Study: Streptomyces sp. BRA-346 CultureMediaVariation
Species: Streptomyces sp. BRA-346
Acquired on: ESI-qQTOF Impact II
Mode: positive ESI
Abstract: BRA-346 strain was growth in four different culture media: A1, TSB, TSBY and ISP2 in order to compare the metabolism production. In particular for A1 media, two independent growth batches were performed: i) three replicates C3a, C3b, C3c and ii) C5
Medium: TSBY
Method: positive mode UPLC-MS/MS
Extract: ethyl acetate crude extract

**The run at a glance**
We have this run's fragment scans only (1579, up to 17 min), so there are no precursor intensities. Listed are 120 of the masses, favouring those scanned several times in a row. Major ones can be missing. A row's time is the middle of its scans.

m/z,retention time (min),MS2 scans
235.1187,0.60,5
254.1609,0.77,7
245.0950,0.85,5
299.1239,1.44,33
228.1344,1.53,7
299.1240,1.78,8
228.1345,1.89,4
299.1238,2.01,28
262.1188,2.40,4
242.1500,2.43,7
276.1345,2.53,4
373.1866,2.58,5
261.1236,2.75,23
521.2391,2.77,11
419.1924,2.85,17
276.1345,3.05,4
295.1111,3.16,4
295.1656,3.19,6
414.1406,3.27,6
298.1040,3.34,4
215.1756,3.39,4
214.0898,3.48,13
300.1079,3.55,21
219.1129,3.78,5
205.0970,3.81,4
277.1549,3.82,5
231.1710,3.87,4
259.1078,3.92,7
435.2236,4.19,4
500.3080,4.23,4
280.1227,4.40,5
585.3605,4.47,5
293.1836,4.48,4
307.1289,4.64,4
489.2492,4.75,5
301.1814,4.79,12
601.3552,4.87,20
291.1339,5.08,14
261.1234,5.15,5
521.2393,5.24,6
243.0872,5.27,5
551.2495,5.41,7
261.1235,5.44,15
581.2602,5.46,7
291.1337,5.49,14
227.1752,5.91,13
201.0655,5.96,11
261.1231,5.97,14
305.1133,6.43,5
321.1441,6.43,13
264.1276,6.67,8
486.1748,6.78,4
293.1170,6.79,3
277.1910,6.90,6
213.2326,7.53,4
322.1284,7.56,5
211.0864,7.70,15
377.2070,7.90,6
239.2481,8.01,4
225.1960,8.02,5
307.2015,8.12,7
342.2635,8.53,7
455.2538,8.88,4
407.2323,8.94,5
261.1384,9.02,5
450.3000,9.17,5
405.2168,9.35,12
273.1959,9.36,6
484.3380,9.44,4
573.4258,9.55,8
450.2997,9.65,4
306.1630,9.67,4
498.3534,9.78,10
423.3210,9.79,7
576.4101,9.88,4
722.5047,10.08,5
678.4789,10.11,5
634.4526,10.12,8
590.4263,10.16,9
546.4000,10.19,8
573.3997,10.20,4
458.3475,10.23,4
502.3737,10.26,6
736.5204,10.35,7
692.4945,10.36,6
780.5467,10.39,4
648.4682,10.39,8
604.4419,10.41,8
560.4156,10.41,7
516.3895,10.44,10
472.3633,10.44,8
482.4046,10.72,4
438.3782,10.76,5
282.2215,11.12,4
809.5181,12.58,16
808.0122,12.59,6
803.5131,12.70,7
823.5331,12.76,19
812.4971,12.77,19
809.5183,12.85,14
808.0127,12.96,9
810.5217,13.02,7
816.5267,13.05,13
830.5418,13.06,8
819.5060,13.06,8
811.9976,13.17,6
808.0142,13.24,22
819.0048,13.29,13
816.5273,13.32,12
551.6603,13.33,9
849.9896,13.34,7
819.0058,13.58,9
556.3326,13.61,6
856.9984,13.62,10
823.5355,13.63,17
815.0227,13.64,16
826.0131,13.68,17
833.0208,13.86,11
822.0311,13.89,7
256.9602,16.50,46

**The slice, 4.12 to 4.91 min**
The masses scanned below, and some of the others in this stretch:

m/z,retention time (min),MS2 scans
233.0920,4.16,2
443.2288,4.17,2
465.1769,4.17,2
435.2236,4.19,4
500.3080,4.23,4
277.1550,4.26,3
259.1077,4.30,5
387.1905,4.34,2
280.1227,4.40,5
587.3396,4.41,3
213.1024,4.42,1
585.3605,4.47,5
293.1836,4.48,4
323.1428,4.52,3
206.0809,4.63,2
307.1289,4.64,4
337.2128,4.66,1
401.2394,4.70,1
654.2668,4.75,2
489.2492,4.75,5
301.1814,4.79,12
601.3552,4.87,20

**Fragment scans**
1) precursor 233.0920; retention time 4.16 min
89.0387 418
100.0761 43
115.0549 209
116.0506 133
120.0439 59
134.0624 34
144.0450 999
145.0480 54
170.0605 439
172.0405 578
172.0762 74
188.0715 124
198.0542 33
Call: Ion formula C12H13N2O3+; adduct and structure open. Confidence 0.99.
Fragment ions:
- 89.0387 C7H5+ (loss of C5H8N2O3)
- 115.0549 C9H7+ (loss of C3H6N2O3)
- 120.0439 C7H6NO+ (loss of C5H7NO2)
- 144.0450 C9H6NO+ (loss of C3H7NO2)
- 170.0605 C11H8NO+ (loss of CH5NO2)
- 172.0762 C11H10NO+ (loss of CH3NO2)
- 188.0715 C11H10NO2+ (loss of CH3NO)

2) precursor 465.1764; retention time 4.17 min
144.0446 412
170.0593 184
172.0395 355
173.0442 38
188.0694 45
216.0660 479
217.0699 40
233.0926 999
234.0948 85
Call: Ion formula C24H25N4O6+; adduct and structure open. Confidence 0.94.
Fragment ions:
- 144.0446 C9H6NO+
- 170.0593 C11H8NO+
- 172.0395 C10H6NO2+
- 216.0660 C12H10NO3+
- 233.0926 C12H13N2O3+

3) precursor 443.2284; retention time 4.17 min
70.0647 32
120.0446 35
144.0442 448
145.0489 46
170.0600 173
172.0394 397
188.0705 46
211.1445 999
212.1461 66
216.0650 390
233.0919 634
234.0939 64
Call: Ion formula probably C23H31N4O5+. Confidence 0.59.
Fragment ions:
- 144.0442 C9H6NO+
- 170.0600 C11H8NO+
- 172.0394 C10H6NO2+
- 188.0705 C11H10NO2+
- 211.1445 C11H19N2O2+
- 216.0650 C12H10NO3+
- 233.0919 C12H13N2O3+

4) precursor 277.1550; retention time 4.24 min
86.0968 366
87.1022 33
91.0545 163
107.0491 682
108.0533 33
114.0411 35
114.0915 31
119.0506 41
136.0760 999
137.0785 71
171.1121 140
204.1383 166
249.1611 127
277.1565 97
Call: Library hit: Cyclo(Tyr-Leu); C15H20N2O3; [M+H]+; CC(C)CC1NC(=O)C(Cc2ccc(O)cc2)NC1=O. Stereochemistry is not determined.
Fragment ions:
- 86.0968 C5H12N+ (loss of C10H9NO3)
- 91.0545 C7H7+ (loss of C8H14N2O3)
- 107.0491 C7H7O+ (loss of C8H14N2O2)
- 114.0915 C6H12NO+ (loss of C9H9NO2)
- 136.0760 C8H10NO+ (loss of C7H11NO2)
- 171.1121 C8H15N2O2+ (loss of C7H6O)
- 204.1383 C13H18NO+ (loss of C2H3NO2)
- 249.1611 C14H21N2O2+ (loss of CO)
- 277.1565 precursor

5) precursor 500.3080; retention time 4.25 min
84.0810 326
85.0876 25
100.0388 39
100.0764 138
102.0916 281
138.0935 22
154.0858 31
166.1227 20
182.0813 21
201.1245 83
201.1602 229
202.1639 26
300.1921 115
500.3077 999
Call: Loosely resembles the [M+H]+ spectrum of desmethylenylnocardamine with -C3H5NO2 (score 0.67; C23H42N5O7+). Fragments with one fitting formula: 166.1227 C10H16NO+, 102.0916 C5H12NO+, 100.0764 C5H10NO+, 100.0388 C4H6NO2+, 84.0810 C5H10N+. Often a marker: 84.0810 (lysine or pipecolate immonium); isomers are possible.

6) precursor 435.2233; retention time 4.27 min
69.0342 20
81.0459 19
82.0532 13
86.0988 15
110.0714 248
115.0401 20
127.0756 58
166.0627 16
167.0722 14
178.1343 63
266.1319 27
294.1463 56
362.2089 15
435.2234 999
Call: Fragments with one fitting formula: 127.0756 C7H11O2+, 110.0714 C5H8N3+, 69.0342 C4H5O+. Often a marker: 110.0714 (histidine immonium); isomers are possible.

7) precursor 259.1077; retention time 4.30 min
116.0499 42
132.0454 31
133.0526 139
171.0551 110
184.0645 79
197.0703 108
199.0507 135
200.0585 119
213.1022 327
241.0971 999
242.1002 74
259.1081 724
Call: Likely formula C14H14N2O3 ([M+H]+, ion C14H15N2O3+). Confidence 0.98.
Structure candidates for C14H14N2O3 [M+H]+, most likely first:
- CC(C)C1(O)NC(=O)c2c1[nH]c1ccccc1c2=O (in silico) (0.10)
- CC(C)C(O)c1nc2c(O)nc3ccccc3c2o1 (in silico) (0.03)
- none of these (0.87)
Fragment ions:
- 116.0499 C8H6N+ (loss of C6H9NO3)
- 133.0526 C8H7NO+•
- 171.0551 C10H7N2O+ (loss of C4H8O2)
- 197.0703 C12H9N2O+ (loss of C2H6O2)
- 199.0507 C11H7N2O2+ (loss of C3H8O)
- 200.0585 C11H8N2O2+•
- 213.1022 C13H13N2O+ (loss of CH2O2)
- 241.0971 C14H13N2O2+ (loss of H2O)
- 259.1081 precursor

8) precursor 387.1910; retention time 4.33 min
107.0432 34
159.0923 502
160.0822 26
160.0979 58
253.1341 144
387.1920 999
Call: Candidate ion formulas, none certain: C21H27N2O5+ 0.39. Fragments with one fitting formula: 159.0923 C10H11N2+. Often a marker: 159.0923 (tryptophan immonium); isomers are possible.

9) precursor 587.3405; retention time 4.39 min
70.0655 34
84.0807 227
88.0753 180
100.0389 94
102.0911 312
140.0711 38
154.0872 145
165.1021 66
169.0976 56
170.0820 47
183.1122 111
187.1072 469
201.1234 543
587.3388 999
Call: C26H46N6O9, seen as [M+H]+. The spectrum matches desmethylenylnocardamine, O=C1CCC(=O)N(O)CCCCCNC(=O)CCC(=O)N(O)CCCCNC(=O)CCC(=O)N(O)CCCCCN1 (MSI level 2).
Fragment ions:
- 70.0655 C4H8N+
- 84.0807 C5H10N+
- 88.0753 C4H10NO+
- 100.0389 C4H6NO2+
- 102.0911 C5H12NO+
- 140.0711 C7H10NO2+
- 154.0872 C8H12NO2+
- 165.1021 C9H13N2O+
- 169.0976 C8H13N2O2+
- 170.0820 C8H12NO3+
- 183.1122 C9H15N2O2+
- 187.1072 C8H15N2O3+
- 201.1234 C9H17N2O3+
- 587.3388 precursor

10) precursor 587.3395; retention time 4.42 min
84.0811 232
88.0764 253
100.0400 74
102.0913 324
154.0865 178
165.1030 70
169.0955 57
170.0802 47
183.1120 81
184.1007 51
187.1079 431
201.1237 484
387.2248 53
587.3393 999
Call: Level 2: desmethylenylnocardamine | C26H46N6O9 | [M+H]+ | O=C1CCC(=O)N(O)CCCCCNC(=O)CCC(=O)N(O)CCCCNC(=O)CCC(=O)N(O)CCCCCN1.
Fragment ions:
- 84.0811 C5H10N+
- 88.0764 C4H10NO+
- 100.0400 C4H6NO2+
- 102.0913 C5H12NO+
- 154.0865 C8H12NO2+
- 165.1030 C9H13N2O+
- 169.0955 C6H11N5O+•
- 187.1079 C8H15N2O3+
- 201.1237 C9H17N2O3+
- 387.2248 C17H31N4O6+
- 587.3393 precursor

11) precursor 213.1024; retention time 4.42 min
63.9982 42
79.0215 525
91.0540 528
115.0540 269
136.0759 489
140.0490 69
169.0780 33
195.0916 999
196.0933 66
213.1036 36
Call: Likely formula C13H12N2O ([M+H]+, ion C13H13N2O+). Confidence 0.72.
Structure candidates for C13H12N2O [M+H]+, most likely first:
- Cordysinin C, CC(O)c1nccc2c1[nH]c1ccccc12 (0.13)
- none of these (0.87)
Fragment ions:
- 91.0540 C7H7+ (loss of C6H6N2O)
- 115.0540 C9H7+ (loss of C4H6N2O)
- 136.0759 C8H10NO+ (loss of C5H3N)
- 140.0490 C10H6N+ (loss of C3H7NO)
- 195.0916 C13H11N2+ (loss of H2O)
- 213.1036 precursor

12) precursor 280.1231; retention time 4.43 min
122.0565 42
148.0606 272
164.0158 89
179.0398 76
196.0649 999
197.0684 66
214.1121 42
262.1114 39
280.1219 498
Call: Likely formula C12H17N5OS ([M+H]+, ion C12H18N5OS+). Confidence 0.99. Likely class: Imidazopyrimidines.
Fragment ions:
- 164.0158 C8H6NOS+ (loss of C4H12N4)
- 196.0649 C7H10N5S+ (loss of C5H8O)
- 214.1121 C8H16N5S+ (loss of C4H2O)
- 280.1219 precursor

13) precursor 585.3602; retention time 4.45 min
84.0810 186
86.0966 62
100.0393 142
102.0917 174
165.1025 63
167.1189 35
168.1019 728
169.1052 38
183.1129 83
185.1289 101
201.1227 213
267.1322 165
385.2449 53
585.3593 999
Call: Likely formula C27H48N6O8 ([M+H]+, ion C27H49N6O8+). Confidence 1.00. Likely class: Macrolactams.
Fragment ions:
- 84.0810 C5H10N+
- 86.0966 C5H12N+
- 100.0393 C4H6NO2+
- 102.0917 C5H12NO+
- 165.1025 C9H13N2O+
- 167.1189 C9H15N2O+
- 168.1019 C9H14NO2+
- 183.1129 C9H15N2O2+
- 185.1289 C9H17N2O2+
- 201.1227 C9H17N2O3+
- 385.2449 C18H33N4O5+
- 585.3593 precursor

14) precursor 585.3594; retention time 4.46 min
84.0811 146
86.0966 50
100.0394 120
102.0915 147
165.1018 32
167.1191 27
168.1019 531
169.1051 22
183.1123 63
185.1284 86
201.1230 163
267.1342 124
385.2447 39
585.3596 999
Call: Likely formula C27H48N6O8 ([M+H]+, ion C27H49N6O8+). Confidence 1.00. Likely class: Macrolactams.
Fragment ions:
- 84.0811 C5H10N+
- 86.0966 C5H12N+
- 100.0394 C4H6NO2+
- 102.0915 C5H12NO+
- 165.1018 C9H13N2O+
- 168.1019 C9H14NO2+
- 183.1123 C9H15N2O2+
- 185.1284 C9H17N2O2+
- 201.1230 C9H17N2O3+
- 385.2447 C18H33N4O5+
- 585.3596 precursor

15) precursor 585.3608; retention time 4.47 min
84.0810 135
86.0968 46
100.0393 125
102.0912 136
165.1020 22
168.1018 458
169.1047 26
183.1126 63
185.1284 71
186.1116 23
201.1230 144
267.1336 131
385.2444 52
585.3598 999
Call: Likely formula C27H48N6O8 ([M+H]+, ion C27H49N6O8+). Confidence 1.00.
Fragment ions:
- 84.0810 C5H10N+
- 86.0968 C5H12N+
- 100.0393 C4H6NO2+
- 102.0912 C5H12NO+
- 165.1020 C9H13N2O+
- 168.1018 C9H14NO2+
- 183.1126 C9H15N2O2+
- 185.1284 C9H17N2O2+
- 201.1230 C9H17N2O3+
- 267.1336 C13H19N2O4+
- 385.2444 C18H33N4O5+
- 585.3598 precursor

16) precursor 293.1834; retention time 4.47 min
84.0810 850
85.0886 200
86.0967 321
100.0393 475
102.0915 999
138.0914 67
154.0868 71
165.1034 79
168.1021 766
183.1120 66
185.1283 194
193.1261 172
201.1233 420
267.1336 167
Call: Fragments with one fitting formula: 154.0868 C8H12NO2+, 138.0914 C8H12NO+, 102.0915 C5H12NO+, 100.0393 C4H6NO2+, 86.0967 C5H12N+, 84.0810 C5H10N+. Often a marker: 86.0967 (leucine or isoleucine immonium), 84.0810 (lysine or pipecolate immonium); isomers are possible.

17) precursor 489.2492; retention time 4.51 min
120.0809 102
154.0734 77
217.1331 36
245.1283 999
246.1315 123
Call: Ion formula C28H33N4O4+; adduct and structure open. Confidence 1.00.
Fragment ions:
- 120.0809 C8H10N+
- 245.1283 C14H17N2O2+

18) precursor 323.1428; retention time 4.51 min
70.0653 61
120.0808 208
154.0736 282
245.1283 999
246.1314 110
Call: Candidate ion formulas, none certain: C16H23N2O3S+ 0.51. If right, neutral C16H22N2O3S, [M+H]+. Assuming C16H23N2O3S+: fragment formulas: 245.1283 C14H17N2O2+, 120.0808 C8H10N+, 70.0653 C4H8N+.

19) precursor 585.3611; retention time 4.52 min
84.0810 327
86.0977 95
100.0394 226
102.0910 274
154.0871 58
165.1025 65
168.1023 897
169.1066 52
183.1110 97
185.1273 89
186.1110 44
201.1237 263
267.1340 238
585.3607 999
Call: Likely formula C27H48N6O8 ([M+H]+, ion C27H49N6O8+). Confidence 1.00.
Fragment ions:
- 84.0810 C5H10N+
- 100.0394 C4H6NO2+
- 102.0910 C5H12NO+
- 154.0871 C8H12NO2+
- 165.1025 C9H13N2O+
- 168.1023 C9H14NO2+
- 183.1110 C7H13N5O+•
- 201.1237 C9H17N2O3+
- 267.1340 C13H19N2O4+
- 585.3607 precursor

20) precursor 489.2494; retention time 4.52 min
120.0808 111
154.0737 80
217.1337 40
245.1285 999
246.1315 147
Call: Ion formula C28H33N4O4+; adduct and structure open. Confidence 1.00. Likely class: Carboxylic acids and derivatives.
Fragment ions:
- 120.0808 C8H10N+
- 217.1337 C13H17N2O+
- 245.1285 C14H17N2O2+

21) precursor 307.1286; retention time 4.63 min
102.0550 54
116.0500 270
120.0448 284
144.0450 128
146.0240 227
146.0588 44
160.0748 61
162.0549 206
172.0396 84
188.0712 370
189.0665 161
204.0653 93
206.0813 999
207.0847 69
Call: Likely formula C15H18N2O5 ([M+H]+, ion C15H19N2O5+). Confidence 0.71.
Fragment ions:
- 102.0550 C4H8NO2+
- 116.0500 C8H6N+ (loss of C7H13NO5)
- 120.0448 C7H6NO+ (loss of C8H13NO4)
- 144.0450 C9H6NO+ (loss of C6H13NO4)
- 160.0748 C10H10NO+ (loss of C5H9NO4)
- 162.0549 C9H8NO2+ (loss of C6H11NO3)
- 172.0396 C10H6NO2+ (loss of C5H13NO3)
- 188.0712 C11H10NO2+ (loss of C4H9NO3)
- 189.0665 C10H9N2O2+ (loss of C5H10O3)
- 204.0653 C11H10NO3+ (loss of C4H9NO2)
- 206.0813 C11H12NO3+ (loss of C4H7NO2)

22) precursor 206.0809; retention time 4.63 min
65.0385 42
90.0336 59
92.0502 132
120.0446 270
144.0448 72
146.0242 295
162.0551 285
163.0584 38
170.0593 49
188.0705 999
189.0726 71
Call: Ion formula C11H12NO3+; adduct and structure open. Confidence 1.00.
Fragment ions:
- 65.0385 C5H5+ (loss of C6H7NO3)
- 90.0336 C6H4N+ (loss of C5H8O3)
- 92.0502 C6H6N+ (loss of C5H6O3)
- 120.0446 C7H6NO+ (loss of C4H6O2)
- 144.0448 C9H6NO+ (loss of C2H6O2)
- 162.0551 C9H8NO2+ (loss of C2H4O)
- 170.0593 C11H8NO+ (loss of 2 H2O)
- 188.0705 C11H10NO2+ (loss of H2O)

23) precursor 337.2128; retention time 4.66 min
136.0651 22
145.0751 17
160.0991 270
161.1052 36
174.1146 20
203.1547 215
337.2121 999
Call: Candidate ion formulas, none certain: C18H29N2O4+ 0.26.

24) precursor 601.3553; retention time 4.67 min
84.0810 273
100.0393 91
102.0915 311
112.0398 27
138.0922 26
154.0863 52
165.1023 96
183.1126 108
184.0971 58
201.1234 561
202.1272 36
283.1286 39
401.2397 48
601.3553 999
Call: Putatively deferrioxamine E (C27H48N6O9, [M+H]+): O=C1CCC(=O)N(O)CCCCCNC(=O)CCC(=O)N(O)CCCCCNC(=O)CCC(=O)N(O)CCCCCN1.
Fragment ions:
- 84.0810 C5H10N+
- 100.0393 C4H6NO2+
- 102.0915 C5H12NO+
- 112.0398 C5H6NO2+
- 138.0922 C8H12NO+
- 154.0863 C8H12NO2+
- 165.1023 C9H13N2O+
- 183.1126 C9H15N2O2+
- 184.0971 C9H14NO3+
- 201.1234 C9H17N2O3+
- 283.1286 C13H19N2O5+
- 401.2397 C18H33N4O6+
- 601.3553 precursor

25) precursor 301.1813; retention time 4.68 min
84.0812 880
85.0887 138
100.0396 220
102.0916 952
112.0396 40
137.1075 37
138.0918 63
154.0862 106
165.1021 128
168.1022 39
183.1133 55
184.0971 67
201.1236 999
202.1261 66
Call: Fragments with one fitting formula: 138.0918 C8H12NO+, 100.0396 C4H6NO2+, 84.0812 C5H10N+. Often a marker: 84.0812 (lysine or pipecolate immonium); isomers are possible.

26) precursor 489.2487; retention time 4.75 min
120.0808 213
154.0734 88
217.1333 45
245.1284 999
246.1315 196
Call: Ion formula C28H33N4O4+; adduct and structure open. Confidence 1.00.
Fragment ions:
- 120.0808 C8H10N+
- 217.1333 C13H17N2O+
- 245.1284 C14H17N2O2+

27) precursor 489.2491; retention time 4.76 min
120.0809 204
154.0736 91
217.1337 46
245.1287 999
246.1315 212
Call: Ion formula C28H33N4O4+; adduct and structure open. Confidence 1.00. Likely class: Carboxylic acids and derivatives.
Fragment ions:
- 120.0809 C8H10N+
- 217.1337 C13H17N2O+
- 245.1287 C14H17N2O2+

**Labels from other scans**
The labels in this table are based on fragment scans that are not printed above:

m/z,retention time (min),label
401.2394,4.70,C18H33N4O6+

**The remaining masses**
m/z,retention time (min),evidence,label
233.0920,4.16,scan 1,C12H13N2O3+
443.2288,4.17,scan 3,tentatively C23H31N4O5+
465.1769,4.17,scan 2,C24H25N4O6+
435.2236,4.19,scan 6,unlabelled
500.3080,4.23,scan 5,unlabelled
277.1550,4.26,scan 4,"putatively Cyclo(Tyr-Leu) or an isomer, C15H20N2O3 [M+H]+"
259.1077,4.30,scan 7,probably C14H14N2O3 [M+H]+
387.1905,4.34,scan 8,unlabelled
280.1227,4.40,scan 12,probably C12H17N5OS [M+H]+
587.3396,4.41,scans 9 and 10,"putatively desmethylenylnocardamine, C26H46N6O9 [M+H]+"
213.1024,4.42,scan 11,probably C13H12N2O [M+H]+
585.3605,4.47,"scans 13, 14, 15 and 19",probably C27H48N6O8 [M+H]+
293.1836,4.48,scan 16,unlabelled
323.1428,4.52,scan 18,unlabelled
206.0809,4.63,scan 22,C11H12NO3+
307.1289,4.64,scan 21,probably C15H18N2O5 [M+H]+
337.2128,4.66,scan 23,unlabelled
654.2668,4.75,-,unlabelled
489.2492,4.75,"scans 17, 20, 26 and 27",C28H33N4O4+
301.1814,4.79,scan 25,unlabelled
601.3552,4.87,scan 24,"putatively deferrioxamine E, C27H48N6O9 [M+H]+"